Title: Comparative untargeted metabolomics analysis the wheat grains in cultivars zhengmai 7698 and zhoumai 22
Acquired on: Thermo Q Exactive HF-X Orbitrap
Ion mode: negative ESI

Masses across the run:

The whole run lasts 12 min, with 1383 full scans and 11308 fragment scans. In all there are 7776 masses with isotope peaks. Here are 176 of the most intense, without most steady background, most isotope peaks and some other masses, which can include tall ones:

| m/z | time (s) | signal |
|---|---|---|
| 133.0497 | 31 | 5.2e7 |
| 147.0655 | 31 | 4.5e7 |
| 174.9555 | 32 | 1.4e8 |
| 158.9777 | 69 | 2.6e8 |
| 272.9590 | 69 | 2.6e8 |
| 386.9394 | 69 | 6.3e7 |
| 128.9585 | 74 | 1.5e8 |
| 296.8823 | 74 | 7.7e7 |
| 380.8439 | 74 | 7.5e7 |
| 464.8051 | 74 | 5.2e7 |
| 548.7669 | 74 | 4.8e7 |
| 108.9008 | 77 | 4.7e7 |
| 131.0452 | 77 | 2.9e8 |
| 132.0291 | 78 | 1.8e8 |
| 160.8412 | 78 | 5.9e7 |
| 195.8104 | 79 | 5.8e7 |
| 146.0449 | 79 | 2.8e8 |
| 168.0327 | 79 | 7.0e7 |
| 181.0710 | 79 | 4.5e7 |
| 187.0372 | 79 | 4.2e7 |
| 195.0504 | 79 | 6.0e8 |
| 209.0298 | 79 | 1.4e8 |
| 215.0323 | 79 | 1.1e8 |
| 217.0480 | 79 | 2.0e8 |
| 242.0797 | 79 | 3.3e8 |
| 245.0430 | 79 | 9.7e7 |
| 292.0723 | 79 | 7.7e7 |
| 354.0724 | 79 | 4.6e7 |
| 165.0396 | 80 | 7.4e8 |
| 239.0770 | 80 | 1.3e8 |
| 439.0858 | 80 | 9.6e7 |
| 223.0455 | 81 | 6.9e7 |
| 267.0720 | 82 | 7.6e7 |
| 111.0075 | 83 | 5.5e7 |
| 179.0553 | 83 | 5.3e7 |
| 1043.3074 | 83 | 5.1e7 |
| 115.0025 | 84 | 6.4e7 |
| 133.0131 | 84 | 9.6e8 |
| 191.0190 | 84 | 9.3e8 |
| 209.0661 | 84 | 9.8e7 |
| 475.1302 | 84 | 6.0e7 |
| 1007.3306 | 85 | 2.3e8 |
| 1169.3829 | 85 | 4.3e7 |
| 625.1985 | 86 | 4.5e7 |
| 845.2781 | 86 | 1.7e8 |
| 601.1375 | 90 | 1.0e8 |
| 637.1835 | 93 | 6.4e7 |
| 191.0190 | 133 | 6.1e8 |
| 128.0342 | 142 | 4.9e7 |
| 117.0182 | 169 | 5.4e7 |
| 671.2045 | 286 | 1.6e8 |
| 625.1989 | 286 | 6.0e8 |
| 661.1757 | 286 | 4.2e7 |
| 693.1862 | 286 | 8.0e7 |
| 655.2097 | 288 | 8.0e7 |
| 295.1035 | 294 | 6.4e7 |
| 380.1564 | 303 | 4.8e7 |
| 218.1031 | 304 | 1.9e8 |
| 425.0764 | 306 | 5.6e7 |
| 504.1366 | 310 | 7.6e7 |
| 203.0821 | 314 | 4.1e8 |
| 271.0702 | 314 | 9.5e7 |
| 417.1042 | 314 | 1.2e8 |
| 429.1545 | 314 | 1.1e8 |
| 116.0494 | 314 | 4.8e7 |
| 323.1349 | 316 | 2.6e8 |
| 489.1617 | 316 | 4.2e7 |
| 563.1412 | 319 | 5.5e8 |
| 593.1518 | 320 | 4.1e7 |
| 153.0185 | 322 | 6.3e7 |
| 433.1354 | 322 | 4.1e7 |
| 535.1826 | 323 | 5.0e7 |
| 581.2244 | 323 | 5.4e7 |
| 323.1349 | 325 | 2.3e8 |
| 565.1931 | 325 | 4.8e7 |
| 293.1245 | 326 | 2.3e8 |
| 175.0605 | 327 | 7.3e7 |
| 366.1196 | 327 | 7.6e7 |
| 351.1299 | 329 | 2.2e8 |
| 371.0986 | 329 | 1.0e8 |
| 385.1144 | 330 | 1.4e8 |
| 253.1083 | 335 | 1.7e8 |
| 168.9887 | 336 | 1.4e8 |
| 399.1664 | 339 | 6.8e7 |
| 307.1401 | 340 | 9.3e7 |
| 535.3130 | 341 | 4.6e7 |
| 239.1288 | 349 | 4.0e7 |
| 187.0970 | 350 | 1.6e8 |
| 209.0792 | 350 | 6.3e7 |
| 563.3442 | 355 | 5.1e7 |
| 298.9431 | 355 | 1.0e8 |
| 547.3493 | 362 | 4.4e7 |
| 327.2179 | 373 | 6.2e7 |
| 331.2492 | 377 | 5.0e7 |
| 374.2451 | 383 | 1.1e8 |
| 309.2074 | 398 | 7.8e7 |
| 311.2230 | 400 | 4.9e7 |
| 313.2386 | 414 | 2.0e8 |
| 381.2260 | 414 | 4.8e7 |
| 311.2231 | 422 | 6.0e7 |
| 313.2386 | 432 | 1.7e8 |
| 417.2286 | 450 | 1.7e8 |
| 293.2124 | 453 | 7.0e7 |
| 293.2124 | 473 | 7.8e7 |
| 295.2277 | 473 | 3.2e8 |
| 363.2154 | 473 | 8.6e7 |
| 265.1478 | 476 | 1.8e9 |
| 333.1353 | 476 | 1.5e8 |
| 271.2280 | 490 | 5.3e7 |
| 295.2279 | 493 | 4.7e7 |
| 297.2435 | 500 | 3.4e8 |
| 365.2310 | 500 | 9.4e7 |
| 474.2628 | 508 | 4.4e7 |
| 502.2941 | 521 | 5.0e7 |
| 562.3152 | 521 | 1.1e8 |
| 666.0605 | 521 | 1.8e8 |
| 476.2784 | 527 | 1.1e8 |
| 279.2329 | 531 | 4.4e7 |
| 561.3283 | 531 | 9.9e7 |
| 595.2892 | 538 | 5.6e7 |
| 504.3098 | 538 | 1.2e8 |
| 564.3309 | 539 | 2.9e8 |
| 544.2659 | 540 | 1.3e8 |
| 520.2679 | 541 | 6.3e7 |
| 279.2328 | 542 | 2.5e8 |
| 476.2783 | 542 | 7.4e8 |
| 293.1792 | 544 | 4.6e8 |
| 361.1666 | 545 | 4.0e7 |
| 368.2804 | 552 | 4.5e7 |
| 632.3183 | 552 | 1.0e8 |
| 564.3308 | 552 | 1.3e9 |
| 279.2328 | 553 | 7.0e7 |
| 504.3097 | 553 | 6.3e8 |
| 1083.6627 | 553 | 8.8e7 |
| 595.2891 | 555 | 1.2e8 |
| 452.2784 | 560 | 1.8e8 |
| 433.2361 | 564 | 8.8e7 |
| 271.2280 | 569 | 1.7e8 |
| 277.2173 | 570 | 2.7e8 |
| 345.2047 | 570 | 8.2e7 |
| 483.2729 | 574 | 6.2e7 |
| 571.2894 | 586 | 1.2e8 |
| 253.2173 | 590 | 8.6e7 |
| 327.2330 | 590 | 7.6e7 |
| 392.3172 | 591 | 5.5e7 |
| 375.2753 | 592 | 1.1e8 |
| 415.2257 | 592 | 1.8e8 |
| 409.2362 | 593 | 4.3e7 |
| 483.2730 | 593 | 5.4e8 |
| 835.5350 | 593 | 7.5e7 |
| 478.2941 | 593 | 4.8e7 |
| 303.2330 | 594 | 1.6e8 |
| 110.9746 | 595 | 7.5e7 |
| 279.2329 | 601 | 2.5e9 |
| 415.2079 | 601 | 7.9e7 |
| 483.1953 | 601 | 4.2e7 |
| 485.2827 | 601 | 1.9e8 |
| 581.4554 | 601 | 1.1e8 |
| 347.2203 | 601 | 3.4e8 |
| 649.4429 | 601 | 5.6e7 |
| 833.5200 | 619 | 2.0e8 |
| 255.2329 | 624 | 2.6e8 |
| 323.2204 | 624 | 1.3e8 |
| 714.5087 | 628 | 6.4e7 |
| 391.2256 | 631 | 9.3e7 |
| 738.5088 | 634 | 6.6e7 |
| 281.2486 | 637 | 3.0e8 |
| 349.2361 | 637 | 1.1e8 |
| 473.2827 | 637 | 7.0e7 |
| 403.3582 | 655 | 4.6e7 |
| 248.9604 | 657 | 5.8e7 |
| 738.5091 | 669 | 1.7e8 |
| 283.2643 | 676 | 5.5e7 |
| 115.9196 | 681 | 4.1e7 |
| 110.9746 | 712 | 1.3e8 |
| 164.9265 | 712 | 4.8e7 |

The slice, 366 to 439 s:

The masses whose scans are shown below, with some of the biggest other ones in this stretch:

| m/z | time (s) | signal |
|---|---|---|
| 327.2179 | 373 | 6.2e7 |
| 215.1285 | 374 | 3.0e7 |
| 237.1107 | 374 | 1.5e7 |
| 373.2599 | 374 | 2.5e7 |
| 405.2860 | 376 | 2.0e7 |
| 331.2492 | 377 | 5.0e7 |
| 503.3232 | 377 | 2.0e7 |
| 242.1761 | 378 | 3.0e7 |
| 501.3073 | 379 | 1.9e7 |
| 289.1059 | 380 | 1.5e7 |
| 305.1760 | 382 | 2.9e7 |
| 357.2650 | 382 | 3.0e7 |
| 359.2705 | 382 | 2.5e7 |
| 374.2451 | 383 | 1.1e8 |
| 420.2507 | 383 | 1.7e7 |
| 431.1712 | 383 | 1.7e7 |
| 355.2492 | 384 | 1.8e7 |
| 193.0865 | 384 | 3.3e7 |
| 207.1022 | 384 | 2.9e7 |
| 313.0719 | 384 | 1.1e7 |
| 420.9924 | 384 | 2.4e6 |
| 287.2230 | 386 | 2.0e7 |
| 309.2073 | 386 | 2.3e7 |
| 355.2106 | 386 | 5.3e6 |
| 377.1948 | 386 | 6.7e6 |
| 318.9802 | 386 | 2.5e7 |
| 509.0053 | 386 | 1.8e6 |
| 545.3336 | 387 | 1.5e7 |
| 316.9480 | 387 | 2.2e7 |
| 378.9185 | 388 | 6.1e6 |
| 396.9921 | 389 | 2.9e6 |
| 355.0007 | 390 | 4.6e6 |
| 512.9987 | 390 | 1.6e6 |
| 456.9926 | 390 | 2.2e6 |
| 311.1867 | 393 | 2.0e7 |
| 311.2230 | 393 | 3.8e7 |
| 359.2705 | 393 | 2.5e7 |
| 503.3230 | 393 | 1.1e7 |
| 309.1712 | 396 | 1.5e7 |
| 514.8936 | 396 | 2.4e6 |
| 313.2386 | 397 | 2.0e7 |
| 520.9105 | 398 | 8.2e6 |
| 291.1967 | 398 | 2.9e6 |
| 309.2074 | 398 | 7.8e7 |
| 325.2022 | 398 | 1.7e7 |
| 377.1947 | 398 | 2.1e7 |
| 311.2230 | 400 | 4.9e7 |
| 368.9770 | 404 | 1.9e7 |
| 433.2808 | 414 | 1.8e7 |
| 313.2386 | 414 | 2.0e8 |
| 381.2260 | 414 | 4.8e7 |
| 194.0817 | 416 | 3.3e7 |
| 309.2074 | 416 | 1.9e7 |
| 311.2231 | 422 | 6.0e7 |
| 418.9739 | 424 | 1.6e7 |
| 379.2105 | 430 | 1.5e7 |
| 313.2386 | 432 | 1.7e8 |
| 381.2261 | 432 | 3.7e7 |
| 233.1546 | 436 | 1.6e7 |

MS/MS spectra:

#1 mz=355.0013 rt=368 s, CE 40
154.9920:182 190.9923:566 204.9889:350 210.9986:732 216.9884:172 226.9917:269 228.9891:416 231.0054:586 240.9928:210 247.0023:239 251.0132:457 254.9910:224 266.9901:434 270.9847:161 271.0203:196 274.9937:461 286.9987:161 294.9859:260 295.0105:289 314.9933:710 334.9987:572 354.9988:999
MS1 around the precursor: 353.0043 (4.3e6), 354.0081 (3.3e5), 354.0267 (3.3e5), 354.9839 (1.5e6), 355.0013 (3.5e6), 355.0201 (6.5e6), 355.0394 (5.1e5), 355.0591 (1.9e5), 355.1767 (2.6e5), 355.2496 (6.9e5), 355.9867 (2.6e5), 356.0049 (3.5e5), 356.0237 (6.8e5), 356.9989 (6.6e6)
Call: Reads as cobalt adduct ion (CoC9H16N2O7S-). The spectrum may be mixed.

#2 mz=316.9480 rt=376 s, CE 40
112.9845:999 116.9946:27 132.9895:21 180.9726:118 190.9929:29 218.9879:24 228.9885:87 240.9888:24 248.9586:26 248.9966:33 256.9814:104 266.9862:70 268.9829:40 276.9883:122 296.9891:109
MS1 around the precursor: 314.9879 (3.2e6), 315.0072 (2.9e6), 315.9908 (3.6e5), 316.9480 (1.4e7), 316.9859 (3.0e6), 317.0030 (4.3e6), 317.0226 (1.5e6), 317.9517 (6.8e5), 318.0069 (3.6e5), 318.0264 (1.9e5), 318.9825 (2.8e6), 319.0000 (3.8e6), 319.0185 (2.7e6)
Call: Reads as salt cluster ion (C5HO6F6Na2-).

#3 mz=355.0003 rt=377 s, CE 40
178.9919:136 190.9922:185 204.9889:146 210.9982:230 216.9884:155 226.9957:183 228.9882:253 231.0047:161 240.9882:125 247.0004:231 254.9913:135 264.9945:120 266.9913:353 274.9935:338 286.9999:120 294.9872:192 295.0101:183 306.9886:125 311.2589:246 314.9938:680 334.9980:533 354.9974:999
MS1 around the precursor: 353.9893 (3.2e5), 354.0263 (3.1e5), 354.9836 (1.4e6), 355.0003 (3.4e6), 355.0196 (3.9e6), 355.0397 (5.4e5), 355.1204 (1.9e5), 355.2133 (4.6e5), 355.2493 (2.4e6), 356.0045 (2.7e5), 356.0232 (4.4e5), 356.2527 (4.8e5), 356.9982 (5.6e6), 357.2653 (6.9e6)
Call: No confident match or formula. The spectrum may be mixed.

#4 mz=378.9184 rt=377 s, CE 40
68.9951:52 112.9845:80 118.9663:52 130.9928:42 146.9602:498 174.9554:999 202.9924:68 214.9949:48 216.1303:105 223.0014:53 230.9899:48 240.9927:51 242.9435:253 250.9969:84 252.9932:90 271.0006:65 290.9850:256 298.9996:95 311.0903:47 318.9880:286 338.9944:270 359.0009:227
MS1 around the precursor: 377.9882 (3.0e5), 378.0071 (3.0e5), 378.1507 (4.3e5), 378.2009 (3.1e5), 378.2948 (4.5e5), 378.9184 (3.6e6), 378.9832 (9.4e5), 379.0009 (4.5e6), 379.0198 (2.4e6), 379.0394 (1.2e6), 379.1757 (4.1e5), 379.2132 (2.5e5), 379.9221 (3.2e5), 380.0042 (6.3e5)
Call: Likely inorganic or metal-containing ion. A better scan would help confirm this. The spectrum may be mixed.

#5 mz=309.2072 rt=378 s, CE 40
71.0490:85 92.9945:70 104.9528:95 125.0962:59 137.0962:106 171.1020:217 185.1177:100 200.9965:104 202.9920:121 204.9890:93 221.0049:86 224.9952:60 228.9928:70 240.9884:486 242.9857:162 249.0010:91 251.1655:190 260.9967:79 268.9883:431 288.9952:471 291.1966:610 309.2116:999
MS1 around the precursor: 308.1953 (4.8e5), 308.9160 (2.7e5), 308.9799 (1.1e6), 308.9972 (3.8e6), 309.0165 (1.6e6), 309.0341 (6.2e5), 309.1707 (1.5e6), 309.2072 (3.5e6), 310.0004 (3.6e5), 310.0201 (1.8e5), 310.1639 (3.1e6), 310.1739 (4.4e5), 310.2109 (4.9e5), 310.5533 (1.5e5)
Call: No annotation. The spectrum may be mixed.

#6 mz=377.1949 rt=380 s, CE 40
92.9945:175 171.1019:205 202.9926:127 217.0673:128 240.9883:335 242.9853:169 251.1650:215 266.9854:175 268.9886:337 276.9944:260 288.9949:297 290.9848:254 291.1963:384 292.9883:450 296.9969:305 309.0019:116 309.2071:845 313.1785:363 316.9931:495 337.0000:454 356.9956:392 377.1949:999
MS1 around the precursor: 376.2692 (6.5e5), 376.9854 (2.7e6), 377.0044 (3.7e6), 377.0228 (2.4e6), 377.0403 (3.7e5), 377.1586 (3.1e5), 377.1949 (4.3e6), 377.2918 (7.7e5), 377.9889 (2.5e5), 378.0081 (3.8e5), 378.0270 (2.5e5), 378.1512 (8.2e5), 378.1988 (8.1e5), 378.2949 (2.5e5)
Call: Unknown. The spectrum may be mixed.

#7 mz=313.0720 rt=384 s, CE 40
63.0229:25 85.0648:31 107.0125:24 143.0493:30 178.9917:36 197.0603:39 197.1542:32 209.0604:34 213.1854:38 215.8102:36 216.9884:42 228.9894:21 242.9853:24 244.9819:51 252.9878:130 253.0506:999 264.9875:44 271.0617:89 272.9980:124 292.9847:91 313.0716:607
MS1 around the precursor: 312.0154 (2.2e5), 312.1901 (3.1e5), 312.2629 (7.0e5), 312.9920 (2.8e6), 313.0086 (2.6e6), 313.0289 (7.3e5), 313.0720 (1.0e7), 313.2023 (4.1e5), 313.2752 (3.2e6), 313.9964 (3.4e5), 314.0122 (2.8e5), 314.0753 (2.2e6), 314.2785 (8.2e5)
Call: Ion formula C17H13O6-; adduct and structure open. The spectrum may be mixed.

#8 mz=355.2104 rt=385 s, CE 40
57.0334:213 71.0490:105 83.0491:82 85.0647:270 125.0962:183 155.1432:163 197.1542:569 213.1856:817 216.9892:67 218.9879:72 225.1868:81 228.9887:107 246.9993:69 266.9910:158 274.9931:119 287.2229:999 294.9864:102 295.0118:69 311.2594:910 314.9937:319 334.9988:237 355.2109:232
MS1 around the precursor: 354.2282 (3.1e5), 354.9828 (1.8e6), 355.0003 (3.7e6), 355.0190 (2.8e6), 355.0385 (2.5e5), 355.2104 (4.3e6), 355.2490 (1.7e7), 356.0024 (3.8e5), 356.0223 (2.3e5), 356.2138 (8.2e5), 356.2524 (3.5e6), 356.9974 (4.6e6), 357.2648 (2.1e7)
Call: Best ion formula, uncertain: C17H32NaO6-. Another ion of the same compound would help confirm this. The spectrum may be mixed.

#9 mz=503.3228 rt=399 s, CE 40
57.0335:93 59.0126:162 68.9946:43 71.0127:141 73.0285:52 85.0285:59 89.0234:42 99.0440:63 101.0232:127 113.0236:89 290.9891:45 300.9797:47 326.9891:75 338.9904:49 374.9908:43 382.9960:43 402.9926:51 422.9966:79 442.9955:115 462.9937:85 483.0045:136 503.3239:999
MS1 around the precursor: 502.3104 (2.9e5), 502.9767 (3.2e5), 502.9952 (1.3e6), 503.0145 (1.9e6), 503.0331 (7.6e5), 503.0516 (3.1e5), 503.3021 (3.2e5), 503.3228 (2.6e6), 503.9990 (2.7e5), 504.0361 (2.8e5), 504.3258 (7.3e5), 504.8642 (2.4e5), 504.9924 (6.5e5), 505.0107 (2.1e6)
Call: Not annotated. The spectrum may be mixed.

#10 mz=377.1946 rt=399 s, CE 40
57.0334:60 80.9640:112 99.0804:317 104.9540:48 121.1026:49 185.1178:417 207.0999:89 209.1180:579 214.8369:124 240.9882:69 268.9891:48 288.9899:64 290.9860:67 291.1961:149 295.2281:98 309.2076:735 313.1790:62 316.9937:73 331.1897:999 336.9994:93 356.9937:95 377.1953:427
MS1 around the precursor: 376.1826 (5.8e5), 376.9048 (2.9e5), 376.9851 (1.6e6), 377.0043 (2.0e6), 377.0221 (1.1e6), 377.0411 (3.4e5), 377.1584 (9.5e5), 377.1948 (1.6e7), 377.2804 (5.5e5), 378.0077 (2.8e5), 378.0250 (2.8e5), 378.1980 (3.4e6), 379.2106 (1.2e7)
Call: Ion formula C19H30NaO6-; adduct and structure open. Another ion of the same compound would help confirm this.

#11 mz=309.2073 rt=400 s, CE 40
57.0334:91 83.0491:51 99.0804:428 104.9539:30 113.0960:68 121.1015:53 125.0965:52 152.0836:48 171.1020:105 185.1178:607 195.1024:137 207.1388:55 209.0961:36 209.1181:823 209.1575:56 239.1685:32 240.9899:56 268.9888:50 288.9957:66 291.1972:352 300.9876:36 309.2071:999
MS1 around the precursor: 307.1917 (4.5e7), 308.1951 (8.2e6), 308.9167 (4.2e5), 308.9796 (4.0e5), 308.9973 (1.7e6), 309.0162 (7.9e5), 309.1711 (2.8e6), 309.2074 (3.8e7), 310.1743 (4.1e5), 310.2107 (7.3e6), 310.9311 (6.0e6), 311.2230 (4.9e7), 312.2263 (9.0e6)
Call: Ion formula C18H29O4-; adduct and structure open.
Peak assignments: 57.0334 = C3H5O-; 83.0491 = C5H7O-; 99.0804 = C6H11O-; 113.0960 = C7H13O- (C11H16O3 lost); 121.1015 = C9H13- (C9H16O4 lost); 125.0965 = C8H13O- (C10H16O3 lost); 171.1020 = C9H15O3- (C9H14O lost); 185.1178 = C10H17O3- (C8H12O lost); 195.1024 = C11H15O3- (C7H14O lost); 309.2071 = C18H29O4- precursor

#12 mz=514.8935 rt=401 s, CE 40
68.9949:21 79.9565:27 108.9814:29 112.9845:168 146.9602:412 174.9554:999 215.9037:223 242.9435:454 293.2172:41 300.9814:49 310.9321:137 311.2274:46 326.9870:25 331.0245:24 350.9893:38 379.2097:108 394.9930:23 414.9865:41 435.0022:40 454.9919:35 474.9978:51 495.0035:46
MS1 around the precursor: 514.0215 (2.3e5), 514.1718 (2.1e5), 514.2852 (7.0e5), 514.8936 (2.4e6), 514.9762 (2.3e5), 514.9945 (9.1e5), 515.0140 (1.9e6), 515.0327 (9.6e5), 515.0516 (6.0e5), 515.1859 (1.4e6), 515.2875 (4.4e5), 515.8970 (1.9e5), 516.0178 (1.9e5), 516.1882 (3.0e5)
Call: Likely inorganic or metal-containing ion. The spectrum may be mixed.

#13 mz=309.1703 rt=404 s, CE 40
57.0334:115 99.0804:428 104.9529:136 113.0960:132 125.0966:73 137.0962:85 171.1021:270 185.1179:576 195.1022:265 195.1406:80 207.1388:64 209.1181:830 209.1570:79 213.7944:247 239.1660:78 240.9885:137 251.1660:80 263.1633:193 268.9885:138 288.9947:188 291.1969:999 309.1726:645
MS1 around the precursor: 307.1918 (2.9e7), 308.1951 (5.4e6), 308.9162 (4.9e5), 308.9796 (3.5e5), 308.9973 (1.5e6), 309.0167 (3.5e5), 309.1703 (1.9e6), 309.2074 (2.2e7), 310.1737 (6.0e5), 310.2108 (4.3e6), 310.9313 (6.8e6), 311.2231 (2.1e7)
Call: Ion formula C17H25O5-; adduct and structure open. Another ion of the same compound would help confirm this. The spectrum may be mixed.

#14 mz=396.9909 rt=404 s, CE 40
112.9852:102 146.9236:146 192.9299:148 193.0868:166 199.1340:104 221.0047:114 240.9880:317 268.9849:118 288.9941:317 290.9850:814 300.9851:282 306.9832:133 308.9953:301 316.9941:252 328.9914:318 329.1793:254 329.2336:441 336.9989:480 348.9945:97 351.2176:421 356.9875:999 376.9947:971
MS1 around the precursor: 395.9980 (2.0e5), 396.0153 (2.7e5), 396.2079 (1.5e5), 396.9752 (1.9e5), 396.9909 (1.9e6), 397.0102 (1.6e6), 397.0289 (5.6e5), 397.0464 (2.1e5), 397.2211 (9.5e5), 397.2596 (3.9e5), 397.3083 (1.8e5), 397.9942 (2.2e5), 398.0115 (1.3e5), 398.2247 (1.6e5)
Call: Likely metal adduct ion. The spectrum may be mixed.

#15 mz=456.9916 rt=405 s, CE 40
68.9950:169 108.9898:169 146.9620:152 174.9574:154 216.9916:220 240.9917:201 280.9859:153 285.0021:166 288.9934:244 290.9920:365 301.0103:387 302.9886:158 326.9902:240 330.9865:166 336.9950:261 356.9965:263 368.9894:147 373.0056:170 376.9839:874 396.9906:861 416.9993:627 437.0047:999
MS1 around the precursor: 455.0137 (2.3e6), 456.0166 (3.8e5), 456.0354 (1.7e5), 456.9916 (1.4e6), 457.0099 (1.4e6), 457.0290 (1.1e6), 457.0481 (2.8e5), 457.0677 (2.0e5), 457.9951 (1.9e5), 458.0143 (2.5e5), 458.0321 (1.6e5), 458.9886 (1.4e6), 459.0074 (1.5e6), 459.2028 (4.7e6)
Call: Best ion formula, uncertain: C14H9F7N2NaO2S2-. Another ion of the same compound would help confirm this. The spectrum may be mixed.
Peak assignments: 146.9620 = C4N2NaOS-; 285.0021 = C10H9F4OS2- (C4F3N2NaO lost); 288.9934 = C12H5F4O2S- (C2H4F3N2NaS lost); 301.0103 = C11H7F6OS- (C3H2FN2NaOS lost); 330.9865 = C11H8F5O2S2- (C3HF2N2Na lost); 336.9950 = C11H8F7S2- (C3HN2NaO2 lost); 356.9965 = C14H7F5NaO2S- (H2F2N2S lost)

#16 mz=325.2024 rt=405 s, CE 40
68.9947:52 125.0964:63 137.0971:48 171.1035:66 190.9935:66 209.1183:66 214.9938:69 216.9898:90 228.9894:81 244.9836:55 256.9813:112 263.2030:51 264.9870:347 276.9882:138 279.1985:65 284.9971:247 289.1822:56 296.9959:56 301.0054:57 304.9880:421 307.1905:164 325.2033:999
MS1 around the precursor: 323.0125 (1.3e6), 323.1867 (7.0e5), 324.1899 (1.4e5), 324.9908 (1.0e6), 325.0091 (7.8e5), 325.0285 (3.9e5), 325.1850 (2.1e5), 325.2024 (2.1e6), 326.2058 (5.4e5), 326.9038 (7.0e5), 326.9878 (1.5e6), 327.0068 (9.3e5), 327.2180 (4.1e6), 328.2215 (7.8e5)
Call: Mass differences fit H2O to 307.1905. The spectrum may be mixed.

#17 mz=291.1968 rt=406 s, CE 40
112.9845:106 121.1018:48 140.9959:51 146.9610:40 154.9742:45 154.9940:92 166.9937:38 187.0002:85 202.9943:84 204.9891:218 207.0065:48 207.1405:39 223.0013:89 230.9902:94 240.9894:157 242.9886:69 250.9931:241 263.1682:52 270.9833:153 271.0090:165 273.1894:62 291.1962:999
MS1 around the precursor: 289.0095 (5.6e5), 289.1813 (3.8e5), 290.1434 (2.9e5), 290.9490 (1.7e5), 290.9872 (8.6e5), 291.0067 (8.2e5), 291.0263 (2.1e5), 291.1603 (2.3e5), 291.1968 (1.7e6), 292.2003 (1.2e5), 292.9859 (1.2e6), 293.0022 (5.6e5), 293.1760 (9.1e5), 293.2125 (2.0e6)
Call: Best ion formula, uncertain: C18H27O3-. Another ion of the same compound would help confirm this. The spectrum may be mixed.

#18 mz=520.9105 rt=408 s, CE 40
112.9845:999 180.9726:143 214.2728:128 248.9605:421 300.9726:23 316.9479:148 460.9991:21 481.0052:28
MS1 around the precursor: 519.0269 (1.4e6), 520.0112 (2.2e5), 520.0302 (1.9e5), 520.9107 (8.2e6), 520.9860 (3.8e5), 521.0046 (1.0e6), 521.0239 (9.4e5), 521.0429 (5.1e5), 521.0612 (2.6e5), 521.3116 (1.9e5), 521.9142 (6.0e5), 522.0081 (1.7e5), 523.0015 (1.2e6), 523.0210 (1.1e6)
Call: Likely inorganic or metal-containing ion.

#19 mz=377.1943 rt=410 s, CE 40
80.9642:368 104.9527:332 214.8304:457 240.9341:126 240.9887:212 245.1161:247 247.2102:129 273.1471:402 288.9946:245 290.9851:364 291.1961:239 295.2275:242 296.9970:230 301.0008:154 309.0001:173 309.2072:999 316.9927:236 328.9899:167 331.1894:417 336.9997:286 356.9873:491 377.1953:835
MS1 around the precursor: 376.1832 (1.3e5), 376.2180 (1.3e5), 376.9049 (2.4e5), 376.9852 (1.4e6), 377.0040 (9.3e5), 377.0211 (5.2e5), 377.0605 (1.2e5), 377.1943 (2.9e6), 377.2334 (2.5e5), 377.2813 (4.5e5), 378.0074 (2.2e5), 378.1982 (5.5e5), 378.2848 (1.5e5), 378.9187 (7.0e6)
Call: Unknown. The spectrum may be mixed.

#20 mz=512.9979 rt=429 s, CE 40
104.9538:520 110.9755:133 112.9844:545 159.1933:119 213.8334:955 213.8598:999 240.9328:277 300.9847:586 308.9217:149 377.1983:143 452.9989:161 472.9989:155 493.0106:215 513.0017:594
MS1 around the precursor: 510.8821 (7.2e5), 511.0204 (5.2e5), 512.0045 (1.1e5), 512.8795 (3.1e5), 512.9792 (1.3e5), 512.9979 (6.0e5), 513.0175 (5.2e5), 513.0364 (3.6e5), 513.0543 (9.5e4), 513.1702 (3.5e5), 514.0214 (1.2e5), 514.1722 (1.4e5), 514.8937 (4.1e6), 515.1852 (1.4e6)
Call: Likely inorganic or metal-containing ion. The spectrum may be mixed.

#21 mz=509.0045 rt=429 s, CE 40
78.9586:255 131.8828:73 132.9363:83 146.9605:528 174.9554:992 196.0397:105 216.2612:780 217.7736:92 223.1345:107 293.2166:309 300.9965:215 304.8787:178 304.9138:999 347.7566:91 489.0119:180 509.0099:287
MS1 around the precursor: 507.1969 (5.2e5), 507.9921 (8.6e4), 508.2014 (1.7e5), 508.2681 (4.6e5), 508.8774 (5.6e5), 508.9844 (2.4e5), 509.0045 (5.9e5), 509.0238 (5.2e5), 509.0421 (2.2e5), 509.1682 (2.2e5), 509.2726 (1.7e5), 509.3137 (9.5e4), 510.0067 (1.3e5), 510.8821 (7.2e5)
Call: Likely inorganic or metal-containing ion. The spectrum may be mixed.

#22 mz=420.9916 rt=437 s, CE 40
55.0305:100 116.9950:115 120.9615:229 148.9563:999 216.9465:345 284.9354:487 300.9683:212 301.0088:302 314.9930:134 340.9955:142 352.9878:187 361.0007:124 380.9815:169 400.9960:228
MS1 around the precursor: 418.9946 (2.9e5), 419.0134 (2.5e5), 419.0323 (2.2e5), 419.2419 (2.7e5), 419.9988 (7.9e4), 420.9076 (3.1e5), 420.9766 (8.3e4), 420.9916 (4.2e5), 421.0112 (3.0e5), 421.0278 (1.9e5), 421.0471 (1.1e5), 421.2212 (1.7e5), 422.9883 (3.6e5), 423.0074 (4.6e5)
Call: Likely inorganic or metal-containing ion. The spectrum may be mixed.

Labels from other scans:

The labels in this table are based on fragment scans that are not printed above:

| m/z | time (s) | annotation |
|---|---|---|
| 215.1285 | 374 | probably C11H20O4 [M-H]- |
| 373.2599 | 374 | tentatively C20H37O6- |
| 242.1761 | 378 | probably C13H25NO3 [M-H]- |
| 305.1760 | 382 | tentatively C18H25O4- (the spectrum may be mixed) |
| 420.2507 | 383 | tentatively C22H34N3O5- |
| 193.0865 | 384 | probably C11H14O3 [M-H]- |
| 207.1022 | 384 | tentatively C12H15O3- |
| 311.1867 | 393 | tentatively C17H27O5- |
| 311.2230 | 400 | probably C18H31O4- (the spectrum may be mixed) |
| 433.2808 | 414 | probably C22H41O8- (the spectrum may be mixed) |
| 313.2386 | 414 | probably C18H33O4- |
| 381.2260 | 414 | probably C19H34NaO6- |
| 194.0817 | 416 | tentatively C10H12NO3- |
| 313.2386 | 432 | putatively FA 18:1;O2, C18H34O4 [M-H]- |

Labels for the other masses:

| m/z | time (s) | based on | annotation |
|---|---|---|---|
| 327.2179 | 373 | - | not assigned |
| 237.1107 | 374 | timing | probably [M+Na-2H]- of the molecule that gives 215.1285 (C11H20O4) |
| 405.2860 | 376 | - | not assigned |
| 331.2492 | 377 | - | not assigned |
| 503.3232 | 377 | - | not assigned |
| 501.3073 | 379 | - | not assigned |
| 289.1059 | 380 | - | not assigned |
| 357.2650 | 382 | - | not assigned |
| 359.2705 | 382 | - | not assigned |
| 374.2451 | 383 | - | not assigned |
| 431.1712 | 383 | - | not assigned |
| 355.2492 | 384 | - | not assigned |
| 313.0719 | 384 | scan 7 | probably C17H13O6- (the spectrum may be mixed) |
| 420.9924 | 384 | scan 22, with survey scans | probably an isotope peak of 418.9958 |
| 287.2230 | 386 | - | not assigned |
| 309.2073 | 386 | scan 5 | not assigned |
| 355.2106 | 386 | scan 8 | tentatively C17H32NaO6- (the spectrum may be mixed) |
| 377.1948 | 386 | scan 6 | not assigned |
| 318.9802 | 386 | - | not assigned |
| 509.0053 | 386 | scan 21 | probably an inorganic or metal-containing ion |
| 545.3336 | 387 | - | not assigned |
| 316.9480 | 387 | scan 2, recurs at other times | probably a salt cluster ion (perhaps background, or a peak's tail) |
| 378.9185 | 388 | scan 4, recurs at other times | probably an inorganic or metal-containing ion (perhaps background, or a peak's tail) |
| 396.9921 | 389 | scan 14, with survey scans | probably an isotope peak of 394.9950 |
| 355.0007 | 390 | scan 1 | probably a cobalt adduct ion |
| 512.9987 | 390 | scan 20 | probably an inorganic or metal-containing ion |
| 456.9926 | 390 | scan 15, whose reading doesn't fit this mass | not assigned |
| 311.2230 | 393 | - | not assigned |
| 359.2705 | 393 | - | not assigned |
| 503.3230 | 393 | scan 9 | not assigned |
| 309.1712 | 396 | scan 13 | probably C17H25O5- (the spectrum may be mixed) |
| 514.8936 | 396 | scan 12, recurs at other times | probably an inorganic or metal-containing ion (perhaps background, or a peak's tail) |
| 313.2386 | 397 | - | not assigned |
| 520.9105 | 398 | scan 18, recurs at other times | probably an inorganic or metal-containing ion (perhaps background, or a peak's tail) |
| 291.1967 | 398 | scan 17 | tentatively C18H27O3- (the spectrum may be mixed) |
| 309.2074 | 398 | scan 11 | C18H29O4- |
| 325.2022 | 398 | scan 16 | not assigned |
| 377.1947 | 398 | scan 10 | probably C19H30NaO6- |
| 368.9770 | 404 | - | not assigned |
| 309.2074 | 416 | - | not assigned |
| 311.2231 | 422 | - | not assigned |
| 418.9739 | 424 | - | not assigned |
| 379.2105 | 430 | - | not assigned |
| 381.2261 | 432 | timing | probably [M-H+HCOONa]- of the molecule that gives 313.2386 (putatively FA 18:1;O2) |
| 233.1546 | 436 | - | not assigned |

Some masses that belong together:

- At 374 s, 2 masses probably come from one molecule, C11H20O4: 215.1285 [M-H]- and 237.1107 [M+Na-2H]-.
- At 432 s, 2 masses probably come from one molecule, putatively FA 18:1;O2 (C18H34O4): 313.2386 [M-H]- and 381.2261 [M-H+HCOONa]-.